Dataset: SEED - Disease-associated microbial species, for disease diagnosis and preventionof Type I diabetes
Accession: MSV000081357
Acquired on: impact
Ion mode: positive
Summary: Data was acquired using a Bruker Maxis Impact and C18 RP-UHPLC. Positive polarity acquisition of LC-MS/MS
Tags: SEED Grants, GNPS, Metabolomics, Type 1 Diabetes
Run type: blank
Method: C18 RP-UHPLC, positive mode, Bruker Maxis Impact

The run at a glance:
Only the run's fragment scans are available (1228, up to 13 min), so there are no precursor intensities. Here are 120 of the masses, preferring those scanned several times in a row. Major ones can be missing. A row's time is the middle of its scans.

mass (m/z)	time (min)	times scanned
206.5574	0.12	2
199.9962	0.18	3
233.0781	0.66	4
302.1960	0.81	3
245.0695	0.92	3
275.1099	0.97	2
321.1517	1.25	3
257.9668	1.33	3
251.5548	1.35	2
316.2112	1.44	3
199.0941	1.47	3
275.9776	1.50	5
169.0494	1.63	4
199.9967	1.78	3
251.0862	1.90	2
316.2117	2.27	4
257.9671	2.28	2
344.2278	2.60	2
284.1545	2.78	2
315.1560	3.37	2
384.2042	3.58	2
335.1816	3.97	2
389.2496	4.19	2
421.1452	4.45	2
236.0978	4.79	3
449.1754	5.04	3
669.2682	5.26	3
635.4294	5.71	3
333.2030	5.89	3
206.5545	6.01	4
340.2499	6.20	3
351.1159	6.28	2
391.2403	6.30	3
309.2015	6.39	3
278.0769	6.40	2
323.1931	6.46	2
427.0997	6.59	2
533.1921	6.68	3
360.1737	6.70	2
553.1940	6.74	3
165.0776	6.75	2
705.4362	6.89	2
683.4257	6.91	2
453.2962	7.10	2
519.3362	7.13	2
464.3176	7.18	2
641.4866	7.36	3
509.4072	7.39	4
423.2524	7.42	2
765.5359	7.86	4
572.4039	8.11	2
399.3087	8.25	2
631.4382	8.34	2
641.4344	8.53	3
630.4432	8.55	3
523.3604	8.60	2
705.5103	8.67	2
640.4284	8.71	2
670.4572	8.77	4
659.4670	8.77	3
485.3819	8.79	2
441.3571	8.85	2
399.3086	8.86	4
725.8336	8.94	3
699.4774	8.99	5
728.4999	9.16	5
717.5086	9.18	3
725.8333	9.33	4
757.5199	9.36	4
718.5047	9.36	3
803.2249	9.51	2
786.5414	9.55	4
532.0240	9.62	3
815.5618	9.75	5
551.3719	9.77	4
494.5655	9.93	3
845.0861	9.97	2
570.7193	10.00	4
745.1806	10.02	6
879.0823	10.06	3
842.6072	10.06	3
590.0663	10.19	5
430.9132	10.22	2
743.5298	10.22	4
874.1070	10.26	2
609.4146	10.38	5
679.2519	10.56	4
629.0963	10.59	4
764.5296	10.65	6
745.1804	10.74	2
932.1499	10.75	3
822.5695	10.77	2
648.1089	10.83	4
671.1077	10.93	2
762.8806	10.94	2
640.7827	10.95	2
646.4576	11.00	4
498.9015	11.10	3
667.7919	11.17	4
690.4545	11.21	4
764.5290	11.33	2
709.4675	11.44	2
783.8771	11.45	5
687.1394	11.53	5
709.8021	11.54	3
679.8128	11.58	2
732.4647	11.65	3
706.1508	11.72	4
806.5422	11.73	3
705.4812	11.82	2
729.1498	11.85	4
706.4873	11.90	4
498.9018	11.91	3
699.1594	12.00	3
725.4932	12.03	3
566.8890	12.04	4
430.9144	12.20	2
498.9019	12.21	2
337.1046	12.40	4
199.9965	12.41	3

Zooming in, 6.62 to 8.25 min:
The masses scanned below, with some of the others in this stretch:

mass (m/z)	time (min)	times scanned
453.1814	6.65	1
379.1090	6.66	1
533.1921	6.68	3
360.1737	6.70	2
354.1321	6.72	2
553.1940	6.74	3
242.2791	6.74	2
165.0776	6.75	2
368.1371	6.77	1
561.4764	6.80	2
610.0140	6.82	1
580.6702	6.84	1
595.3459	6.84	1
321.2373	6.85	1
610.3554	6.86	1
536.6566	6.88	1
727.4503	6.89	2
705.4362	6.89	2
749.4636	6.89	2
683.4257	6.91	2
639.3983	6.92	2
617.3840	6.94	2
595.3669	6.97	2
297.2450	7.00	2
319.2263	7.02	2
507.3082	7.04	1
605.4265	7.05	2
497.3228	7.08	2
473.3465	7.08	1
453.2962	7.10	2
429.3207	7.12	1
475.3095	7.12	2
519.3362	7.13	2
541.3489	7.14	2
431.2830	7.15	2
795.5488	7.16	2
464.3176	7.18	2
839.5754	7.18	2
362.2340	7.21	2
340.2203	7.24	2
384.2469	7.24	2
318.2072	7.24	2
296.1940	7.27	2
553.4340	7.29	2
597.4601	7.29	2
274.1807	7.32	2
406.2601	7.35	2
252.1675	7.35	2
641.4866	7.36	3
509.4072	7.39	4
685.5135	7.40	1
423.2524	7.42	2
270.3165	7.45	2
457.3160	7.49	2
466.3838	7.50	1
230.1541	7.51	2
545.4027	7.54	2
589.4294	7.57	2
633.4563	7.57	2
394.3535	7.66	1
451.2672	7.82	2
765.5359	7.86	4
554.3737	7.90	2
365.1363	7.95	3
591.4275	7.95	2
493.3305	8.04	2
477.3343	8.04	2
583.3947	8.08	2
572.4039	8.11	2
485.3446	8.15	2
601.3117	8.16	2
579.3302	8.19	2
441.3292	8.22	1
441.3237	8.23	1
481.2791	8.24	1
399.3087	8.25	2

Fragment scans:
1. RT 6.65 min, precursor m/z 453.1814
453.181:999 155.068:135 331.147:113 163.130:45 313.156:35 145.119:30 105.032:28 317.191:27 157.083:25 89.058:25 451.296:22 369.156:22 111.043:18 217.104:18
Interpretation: Small ions: 89.058 C4H9O2+. Often a marker: 89.058 (polyethylene glycol unit); isomers are possible.

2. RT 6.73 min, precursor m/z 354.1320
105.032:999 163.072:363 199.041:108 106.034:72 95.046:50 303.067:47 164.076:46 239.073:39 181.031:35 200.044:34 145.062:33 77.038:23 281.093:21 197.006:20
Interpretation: Composition C18H21NNaO5+; not identified further. This ion alone may not settle the call.
Assigned peaks: 199.041 = C12H7O3+ loss of C6H14NNaO2 | 163.072 = C8H12NaO2+ loss of C10H9NO3 | 105.032 = C5H6NaO+ | 95.046 = C4H8NaO+

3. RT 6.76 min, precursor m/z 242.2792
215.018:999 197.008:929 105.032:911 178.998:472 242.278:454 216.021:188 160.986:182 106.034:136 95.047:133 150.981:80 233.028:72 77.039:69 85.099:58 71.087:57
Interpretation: No confident match or formula.

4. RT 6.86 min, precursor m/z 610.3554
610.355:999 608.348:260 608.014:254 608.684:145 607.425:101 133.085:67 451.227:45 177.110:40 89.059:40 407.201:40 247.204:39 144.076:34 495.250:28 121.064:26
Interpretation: Best ion formula, uncertain: C33H48N5O6+. This ion alone may not settle the call.

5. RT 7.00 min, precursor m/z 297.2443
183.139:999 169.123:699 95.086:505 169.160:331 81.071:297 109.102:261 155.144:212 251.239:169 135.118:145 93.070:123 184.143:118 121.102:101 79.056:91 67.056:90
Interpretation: Composition C18H33O3+; not identified further.
Assigned peaks: 251.239 = C17H31O+ loss of CH2O2 | 183.139 = C11H19O2+ loss of C7H14O | 169.160 = C11H21O+ loss of C7H12O2 | 169.123 = C10H17O2+ loss of C8H16O | 155.144 = C10H19O+ loss of C8H14O2 | 135.118 = C10H15+ loss of C8H18O3 | 121.102 = C9H13+ loss of C9H20O3 | 109.102 = C8H13+ loss of C10H20O3 | 95.086 = C7H11+ | 93.070 = C7H9+ | 81.071 = C6H9+ | 79.056 = C6H7+ | 67.056 = C5H7+

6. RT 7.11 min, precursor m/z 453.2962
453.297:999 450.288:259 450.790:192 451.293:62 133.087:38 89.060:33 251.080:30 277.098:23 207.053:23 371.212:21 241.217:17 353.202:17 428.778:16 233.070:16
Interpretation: Best ion formula, uncertain: C27H42NaO4+. This ion alone may not settle the call.

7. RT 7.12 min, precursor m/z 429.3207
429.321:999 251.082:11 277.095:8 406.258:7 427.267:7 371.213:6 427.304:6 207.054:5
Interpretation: Best ion formula, uncertain: C24H45O6+.

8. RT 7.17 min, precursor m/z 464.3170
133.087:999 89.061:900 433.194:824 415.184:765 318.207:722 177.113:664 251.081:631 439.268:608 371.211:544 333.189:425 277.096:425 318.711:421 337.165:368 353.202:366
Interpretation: Small ions: 89.061 C4H9O2+. Often a marker: 89.061 (polyethylene glycol unit); isomers are possible.

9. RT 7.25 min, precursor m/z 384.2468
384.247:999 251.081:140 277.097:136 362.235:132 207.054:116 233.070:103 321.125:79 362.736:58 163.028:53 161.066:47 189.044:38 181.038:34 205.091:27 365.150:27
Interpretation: Likely calcium adduct ion: CaC16H39N3O3Na+.

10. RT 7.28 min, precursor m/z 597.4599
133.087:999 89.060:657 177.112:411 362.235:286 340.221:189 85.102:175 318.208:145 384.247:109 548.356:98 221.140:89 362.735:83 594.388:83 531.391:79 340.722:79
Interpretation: Small ions: 89.060 C4H9O2+, 85.102 C6H13+. Often a marker: 89.060 (polyethylene glycol unit); isomers are possible.

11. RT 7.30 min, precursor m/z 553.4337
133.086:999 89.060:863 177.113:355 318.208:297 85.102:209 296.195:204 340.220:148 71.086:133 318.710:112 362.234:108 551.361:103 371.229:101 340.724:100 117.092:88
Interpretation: Small ions: 89.060 C4H9O2+, 85.102 C6H13+, 71.086 C5H11+. Often a marker: 89.060 (polyethylene glycol unit); isomers are possible.

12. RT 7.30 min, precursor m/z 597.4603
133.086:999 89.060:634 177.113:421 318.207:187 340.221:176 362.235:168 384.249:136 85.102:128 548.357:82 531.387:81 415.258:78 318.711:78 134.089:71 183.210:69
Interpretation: Best ion formula, uncertain: C31H65O10+. The call may need more than this one scan.
Assigned peaks: 531.387 = C29H55O8+ | 415.258 = C18H39O10+ loss of C13H26 | 183.210 = C13H27+ | 177.113 = C8H17O4+ | 133.086 = C6H13O3+ | 89.060 = C4H9O2+ | 85.102 = C6H13+
Structure candidates for C31H64O10 [M+H]+, most likely first: CCCCOC(C)COC(C)COC(C)COC(C)COC(C)COC(C)COC(C)COC(C)COC(C)CO, p=0.09 | CCCCOCC(C)OCC(C)OCC(C)OCC(C)OCC(C)OCC(C)OCC(C)OCC(C)OCC(C)O, p=0.08 | none of these, p=0.83

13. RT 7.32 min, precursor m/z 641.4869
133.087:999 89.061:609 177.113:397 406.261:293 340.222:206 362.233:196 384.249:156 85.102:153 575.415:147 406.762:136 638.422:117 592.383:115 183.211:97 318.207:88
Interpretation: Small ions: 89.061 C4H9O2+, 85.102 C6H13+. Often a marker: 89.061 (polyethylene glycol unit); isomers are possible.

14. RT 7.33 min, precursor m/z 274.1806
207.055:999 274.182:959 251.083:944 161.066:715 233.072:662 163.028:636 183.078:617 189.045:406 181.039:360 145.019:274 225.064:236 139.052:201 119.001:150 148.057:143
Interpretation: Likely calcium adduct ion: CaC11H28N3O2+.

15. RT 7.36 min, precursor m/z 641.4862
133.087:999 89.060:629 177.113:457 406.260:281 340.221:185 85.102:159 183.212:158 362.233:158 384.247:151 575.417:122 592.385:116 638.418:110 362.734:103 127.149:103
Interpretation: Best ion formula, uncertain: C33H69O11+. This ion alone may not settle the call.
Assigned peaks: 575.417 = C31H59O9+ | 183.212 = C13H27+ | 177.113 = C8H17O4+ | 133.087 = C6H13O3+ | 127.149 = C9H19+ | 89.060 = C4H9O2+ | 85.102 = C6H13+

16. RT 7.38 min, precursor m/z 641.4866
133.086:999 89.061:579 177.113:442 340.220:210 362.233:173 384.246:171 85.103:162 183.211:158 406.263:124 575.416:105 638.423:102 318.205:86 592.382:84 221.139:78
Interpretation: Best ion formula, uncertain: C33H69O11+. This ion alone may not settle the call.
Assigned peaks: 575.416 = C31H59O9+ | 221.139 = C10H21O5+ | 183.211 = C13H27+ | 177.113 = C8H17O4+ | 133.086 = C6H13O3+ | 89.061 = C4H9O2+ | 85.103 = C6H13+

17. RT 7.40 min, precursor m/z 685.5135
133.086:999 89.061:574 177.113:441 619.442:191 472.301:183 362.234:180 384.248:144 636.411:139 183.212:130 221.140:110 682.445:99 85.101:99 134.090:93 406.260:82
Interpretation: Ion C35H73O12+, likely [M+H]+ of C35H72O12; structure open. Class: Organooxygen compounds.
Assigned peaks: 619.442 = C33H63O10+ | 221.140 = C10H21O5+ | 183.212 = C13H27+ | 177.113 = C8H17O4+ | 133.086 = C6H13O3+ | 89.061 = C4H9O2+ | 85.101 = C6H13+
Structure candidates for C35H72O12 [M+H]+, most likely first: CCCCCCCCCCCCCOCCOCCOCCOCCOCCOCCOCCOCCOCCOCCOCCO, p=0.42 | CC(C)CCCCCCCCCCOCCOCCOCCOCCOCCOCCOCCOCCOCCOCCOCCO, p=0.05 | none of these, p=0.53

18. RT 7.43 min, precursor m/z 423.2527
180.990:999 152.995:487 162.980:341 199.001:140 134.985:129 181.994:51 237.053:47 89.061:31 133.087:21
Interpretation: [M+H]+ of C20H39O7P; best candidate, uncertain: dibutyl 2-dibutoxyphosphorylbutanedioate, CCCCOC(=O)CC(C(=O)OCCCC)P(=O)(OCCCC)OCCCC. This scan alone may not settle the call.
Assigned peaks: 237.053 = C8H14O6P+ loss of C12H26O | 180.990 = C4H6O6P+ | 162.980 = C4H4O5P+ | 152.995 = C3H6O5P+ | 134.985 = C3H4O4P+
Structure candidates for C20H39O7P [M+H]+, most likely first: dibutyl 2-dibutoxyphosphorylbutanedioate, CCCCOC(=O)CC(C(=O)OCCCC)P(=O)(OCCCC)OCCCC, p=0.54 | none of these, p=0.46

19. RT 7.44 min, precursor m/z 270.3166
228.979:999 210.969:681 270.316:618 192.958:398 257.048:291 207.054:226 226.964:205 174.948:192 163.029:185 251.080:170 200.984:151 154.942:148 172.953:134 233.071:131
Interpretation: Best ion formula, uncertain: C18H40N+. This scan alone may not settle the call. Some main peaks are unassigned, so the spectrum may be mixed.

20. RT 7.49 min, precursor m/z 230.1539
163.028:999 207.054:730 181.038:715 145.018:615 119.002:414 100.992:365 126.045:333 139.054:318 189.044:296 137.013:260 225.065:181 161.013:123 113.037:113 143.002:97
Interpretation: Likely calcium adduct ion: CaC11H26O2+.

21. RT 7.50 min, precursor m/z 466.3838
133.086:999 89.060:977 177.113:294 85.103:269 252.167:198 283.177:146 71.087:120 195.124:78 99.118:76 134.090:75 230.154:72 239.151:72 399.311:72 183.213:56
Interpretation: Small ions: 99.118 C7H15+, 89.060 C4H9O2+, 85.103 C6H13+, 71.087 C5H11+. Often a marker: 89.060 (polyethylene glycol unit); isomers are possible.

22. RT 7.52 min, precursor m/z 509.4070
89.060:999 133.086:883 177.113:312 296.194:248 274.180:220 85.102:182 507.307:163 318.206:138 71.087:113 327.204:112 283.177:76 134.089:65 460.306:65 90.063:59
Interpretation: Ion C27H57O8+, likely [M+H]+ of C27H56O8; structure open. Class: Organooxygen compounds. This scan alone may not settle the call.
Assigned peaks: 327.204 = C14H31O8+ loss of C13H26 | 283.177 = C12H27O7+ | 85.102 = C6H13+ | 71.087 = C5H11+
Structure candidates for C27H56O8 [M+H]+, most likely first: CCCCCCCCCCCCCOCCOCCOCCOCCOCCOCCOCCO, p=0.12 | CC(C)CCCCCCCCCCOCCOCCOCCOCCOCCOCCOCCO, p=0.08 | none of these, p=0.80

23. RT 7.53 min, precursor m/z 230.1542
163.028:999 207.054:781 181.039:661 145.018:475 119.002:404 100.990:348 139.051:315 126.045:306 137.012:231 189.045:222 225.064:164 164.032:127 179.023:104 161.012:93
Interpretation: Likely calcium adduct ion: CaC11H26O2+.

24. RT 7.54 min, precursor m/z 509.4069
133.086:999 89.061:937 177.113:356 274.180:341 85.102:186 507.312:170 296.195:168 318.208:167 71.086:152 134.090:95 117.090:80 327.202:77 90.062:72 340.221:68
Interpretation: Ion C27H57O8+, likely [M+H]+ of C27H56O8; structure open. Class: Organooxygen compounds.
Assigned peaks: 327.202 = C14H31O8+ loss of C13H26 | 117.090 = C6H13O2+ | 85.102 = C6H13+ | 71.086 = C5H11+
Structure candidates for C27H56O8 [M+H]+, most likely first: CCCCCCCCCCCCCOCCOCCOCCOCCOCCOCCOCCO, p=0.14 | CC(C)CCCCCCCCCCOCCOCCOCCOCCOCCOCCOCCO, p=0.08 | none of these, p=0.78

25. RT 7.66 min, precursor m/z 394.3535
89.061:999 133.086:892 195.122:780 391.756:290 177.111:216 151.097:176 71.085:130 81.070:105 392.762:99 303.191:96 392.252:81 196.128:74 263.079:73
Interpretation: Ion C21H48NO5+, likely [M+NH4]+ of C21H44O5; structure open. Class: Organooxygen compounds.
Assigned peaks: 195.122 = C8H19O5+ loss of C13H29N | 151.097 = C6H15O4+ | 81.070 = C6H9+ | 71.085 = C5H11+
Structure candidates for C21H44O5 [M+NH4]+, most likely first: 2-[2-[2-(2-tridecoxyethoxy)ethoxy]ethoxy]ethanol, CCCCCCCCCCCCCOCCOCCOCCOCCO, p=0.13 | 2-[2-[2-(2-tridecan-7-yloxyethoxy)ethoxy]ethoxy]ethanol, CCCCCCC(CCCCCC)OCCOCCOCCOCCO, p=0.06 | CCCCCCCCCCCC(C)OCCOCCOCCOCCO (in silico), p=0.04 | none of these, p=0.77

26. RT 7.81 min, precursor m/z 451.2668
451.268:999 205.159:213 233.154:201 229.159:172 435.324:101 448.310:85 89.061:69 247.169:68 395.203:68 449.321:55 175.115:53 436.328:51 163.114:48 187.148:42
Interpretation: Neutral losses: C4H8 to 395.203. Small ions: 89.061 C4H9O2+. Often a marker: 89.061 (polyethylene glycol unit); isomers are possible.

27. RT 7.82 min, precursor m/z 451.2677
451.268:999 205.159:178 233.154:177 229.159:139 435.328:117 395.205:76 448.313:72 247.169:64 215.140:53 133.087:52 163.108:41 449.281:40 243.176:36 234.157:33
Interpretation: Neutral losses: C4H8 to 395.205.

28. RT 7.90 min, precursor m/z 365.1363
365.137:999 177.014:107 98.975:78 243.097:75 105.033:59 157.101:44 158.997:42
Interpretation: Best ion formula, uncertain: C20H22NaO5+.

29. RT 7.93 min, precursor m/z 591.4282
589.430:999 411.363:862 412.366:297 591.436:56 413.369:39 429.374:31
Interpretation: Best ion formula, uncertain: C35H59O7+. Class: Steroids and steroid derivatives.
Assigned peaks: 411.363 = C29H47O+ loss of C6H12O6
Structure candidates for C35H58O7 [M+H]+, most likely first: CCC(CCC(C)C1CCC2C3C(=O)C=C4CC(OC5OC(CO)C(O)C(O)C5O)CCC4(C)C3CCC12C)C(C)C, p=0.29 | none of these, p=0.71

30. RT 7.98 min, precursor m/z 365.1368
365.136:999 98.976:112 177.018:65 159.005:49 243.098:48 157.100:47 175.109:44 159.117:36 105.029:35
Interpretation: Best ion formula, uncertain: C20H22NaO5+.
Assigned peaks: 365.136 = C20H22NaO5+ precursor | 243.098 = C13H16NaO3+ loss of C7H6O2 | 175.109 = C10H16NaO+ loss of C10H6O4 | 159.117 = C12H15+ | 159.005 = C7H4NaO3+

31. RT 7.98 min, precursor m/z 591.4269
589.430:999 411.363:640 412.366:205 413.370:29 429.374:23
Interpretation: Best ion formula, uncertain: C35H59O7+.

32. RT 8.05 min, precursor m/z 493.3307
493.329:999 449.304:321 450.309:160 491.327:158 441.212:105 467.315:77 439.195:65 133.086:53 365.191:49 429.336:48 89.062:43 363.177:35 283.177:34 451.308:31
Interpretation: No annotation.

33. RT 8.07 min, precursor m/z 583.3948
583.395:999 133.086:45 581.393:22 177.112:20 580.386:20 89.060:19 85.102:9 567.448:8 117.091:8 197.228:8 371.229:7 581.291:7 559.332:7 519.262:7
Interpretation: Small ions: 89.060 C4H9O2+, 85.102 C6H13+. Often a marker: 89.060 (polyethylene glycol unit); isomers are possible.

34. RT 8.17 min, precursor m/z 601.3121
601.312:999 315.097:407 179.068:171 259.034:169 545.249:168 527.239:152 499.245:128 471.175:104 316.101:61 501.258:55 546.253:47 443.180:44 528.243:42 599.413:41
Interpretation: Ion C28H51NaO10P+, likely [M+Na]+ of C28H51O10P; structure open. This scan alone may not settle the call.
Assigned peaks: 601.312 = C28H51NaO10P+ precursor | 545.249 = C24H43NaO10P+ loss of C4H8 | 527.239 = C24H41NaO9P+ loss of C4H10O | 471.175 = C20H33NaO9P+ loss of C8H18O | 443.180 = C19H33NaO8P+ loss of C9H18O2 | 179.068 = C8H12NaO3+

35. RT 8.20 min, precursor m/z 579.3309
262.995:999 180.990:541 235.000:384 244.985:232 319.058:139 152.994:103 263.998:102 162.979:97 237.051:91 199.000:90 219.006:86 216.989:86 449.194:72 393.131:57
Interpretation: Appears at about the same time as scan 34, and together they fit one molecule, C28H51O10P, as [M+Na]+ there and [M+H]+ here. So this ion is probably C28H52O10P+.
Assigned peaks: 449.194 = C20H34O9P+ loss of C8H18O | 393.131 = C16H26O9P+ loss of C12H26O | 244.985 = C8H6O7P+ | 237.051 = C8H14O6P+ | 216.989 = C7H6O6P+ | 199.000 = C4H8O7P+ | 180.990 = C4H6O6P+ | 162.979 = C4H4O5P+ | 152.994 = C3H6O5P+

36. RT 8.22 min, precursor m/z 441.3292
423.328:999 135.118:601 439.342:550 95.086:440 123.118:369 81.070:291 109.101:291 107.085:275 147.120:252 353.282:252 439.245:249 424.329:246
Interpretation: Small ions: 135.118 C10H15+, 123.118 C9H15+, 95.086 C7H11+.

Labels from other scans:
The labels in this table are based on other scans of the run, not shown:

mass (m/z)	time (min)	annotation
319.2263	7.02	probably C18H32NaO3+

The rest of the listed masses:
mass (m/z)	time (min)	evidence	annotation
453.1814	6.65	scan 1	unassigned
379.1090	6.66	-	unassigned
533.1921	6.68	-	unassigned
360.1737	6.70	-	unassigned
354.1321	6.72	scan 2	probably C18H21NNaO5+
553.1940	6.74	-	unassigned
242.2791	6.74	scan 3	unassigned
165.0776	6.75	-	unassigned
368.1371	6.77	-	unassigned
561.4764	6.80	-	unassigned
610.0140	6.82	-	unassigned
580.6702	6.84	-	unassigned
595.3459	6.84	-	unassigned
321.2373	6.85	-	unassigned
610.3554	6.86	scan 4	tentatively C33H48N5O6+
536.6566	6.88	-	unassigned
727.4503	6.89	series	likely a PEG-type polymer or detergent, in a series 44.026 Da apart in neutral mass
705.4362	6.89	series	likely a PEG-type polymer or detergent, in a series 44.026 Da apart in neutral mass
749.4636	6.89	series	likely a PEG-type polymer or detergent, in a series 44.026 Da apart in neutral mass
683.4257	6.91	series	likely a PEG-type polymer or detergent, in a series 44.026 Da apart in neutral mass
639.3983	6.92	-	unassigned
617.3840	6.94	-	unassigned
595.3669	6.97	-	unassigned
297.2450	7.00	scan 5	C18H33O3+
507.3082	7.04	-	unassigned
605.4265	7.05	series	likely a PEG-type polymer or detergent, in a series 44.026 Da apart in neutral mass
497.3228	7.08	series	likely a PEG-type polymer or detergent, in a series 44.026 Da apart in neutral mass
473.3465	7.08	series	likely a PEG-type polymer or detergent, in a series 44.026 Da apart in neutral mass
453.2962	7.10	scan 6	tentatively C27H42NaO4+, in a PEG-type series, so probably a contaminant
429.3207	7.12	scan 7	tentatively C24H45O6+, in a PEG-type series, so probably a contaminant
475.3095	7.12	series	likely a PEG-type polymer or detergent, in a series 44.026 Da apart in neutral mass
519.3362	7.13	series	likely a PEG-type polymer or detergent, in a series 44.026 Da apart in neutral mass
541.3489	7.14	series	likely a PEG-type polymer or detergent, in a series 44.026 Da apart in neutral mass
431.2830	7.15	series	likely a PEG-type polymer or detergent, in a series 44.026 Da apart in neutral mass
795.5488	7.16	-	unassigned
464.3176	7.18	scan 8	unassigned
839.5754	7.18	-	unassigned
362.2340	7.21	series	likely a PEG-type polymer or detergent, in a series 44.026 Da apart in neutral mass
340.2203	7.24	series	likely a PEG-type polymer or detergent, in a series 44.026 Da apart in neutral mass
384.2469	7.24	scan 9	probably a calcium adduct ion, in a PEG-type series, so probably a contaminant
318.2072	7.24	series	likely a PEG-type polymer or detergent, in a series 44.026 Da apart in neutral mass
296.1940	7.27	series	likely a PEG-type polymer or detergent, in a series 44.026 Da apart in neutral mass
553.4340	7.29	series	likely a PEG-type polymer or detergent, in a series 44.026 Da apart in neutral mass
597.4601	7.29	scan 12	tentatively C31H65O10+, in a PEG-type series, so probably a contaminant
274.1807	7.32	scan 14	probably a calcium adduct ion, in a PEG-type series, so probably a contaminant
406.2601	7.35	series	likely a PEG-type polymer or detergent, in a series 44.026 Da apart in neutral mass
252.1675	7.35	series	likely a PEG-type polymer or detergent, in a series 44.026 Da apart in neutral mass
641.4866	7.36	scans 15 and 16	tentatively C33H69O11+, in a PEG-type series, so probably a contaminant
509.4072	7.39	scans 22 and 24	probably C27H56O8 [M+H]+, in a PEG-type series, so probably a contaminant
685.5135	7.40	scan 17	probably C35H72O12 [M+H]+, in a PEG-type series, so probably a contaminant
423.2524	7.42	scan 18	tentatively dibutyl 2-dibutoxyphosphorylbutanedioate, C20H39O7P [M+H]+, usually a lab contaminant
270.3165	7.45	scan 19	tentatively C18H40N+ (the spectrum may be mixed)
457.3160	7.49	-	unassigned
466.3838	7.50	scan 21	unassigned
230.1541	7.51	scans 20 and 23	probably a calcium adduct ion, in a PEG-type series, so probably a contaminant
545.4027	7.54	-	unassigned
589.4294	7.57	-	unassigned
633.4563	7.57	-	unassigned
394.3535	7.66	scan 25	probably C21H44O5 [M+NH4]+
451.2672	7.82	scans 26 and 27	unassigned
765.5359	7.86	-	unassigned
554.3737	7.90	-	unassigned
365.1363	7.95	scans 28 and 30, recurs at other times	tentatively C20H22NaO5+ (perhaps background, or a peak's tail)
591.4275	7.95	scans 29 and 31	tentatively C35H59O7+
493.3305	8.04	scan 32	unassigned
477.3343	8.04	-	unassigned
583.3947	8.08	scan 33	unassigned
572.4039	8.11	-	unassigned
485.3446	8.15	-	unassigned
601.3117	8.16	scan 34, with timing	probably [M+Na]+ of the molecule that gives 579.3302 (C28H51O10P)
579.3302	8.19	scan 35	probably C28H51O10P [M+H]+
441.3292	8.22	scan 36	unassigned
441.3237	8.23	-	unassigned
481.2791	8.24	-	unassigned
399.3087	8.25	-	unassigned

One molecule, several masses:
- At 8.19 min, 2 masses probably come from one molecule, C28H51O10P: 579.3302 [M+H]+ and 601.3117 [M+Na]+.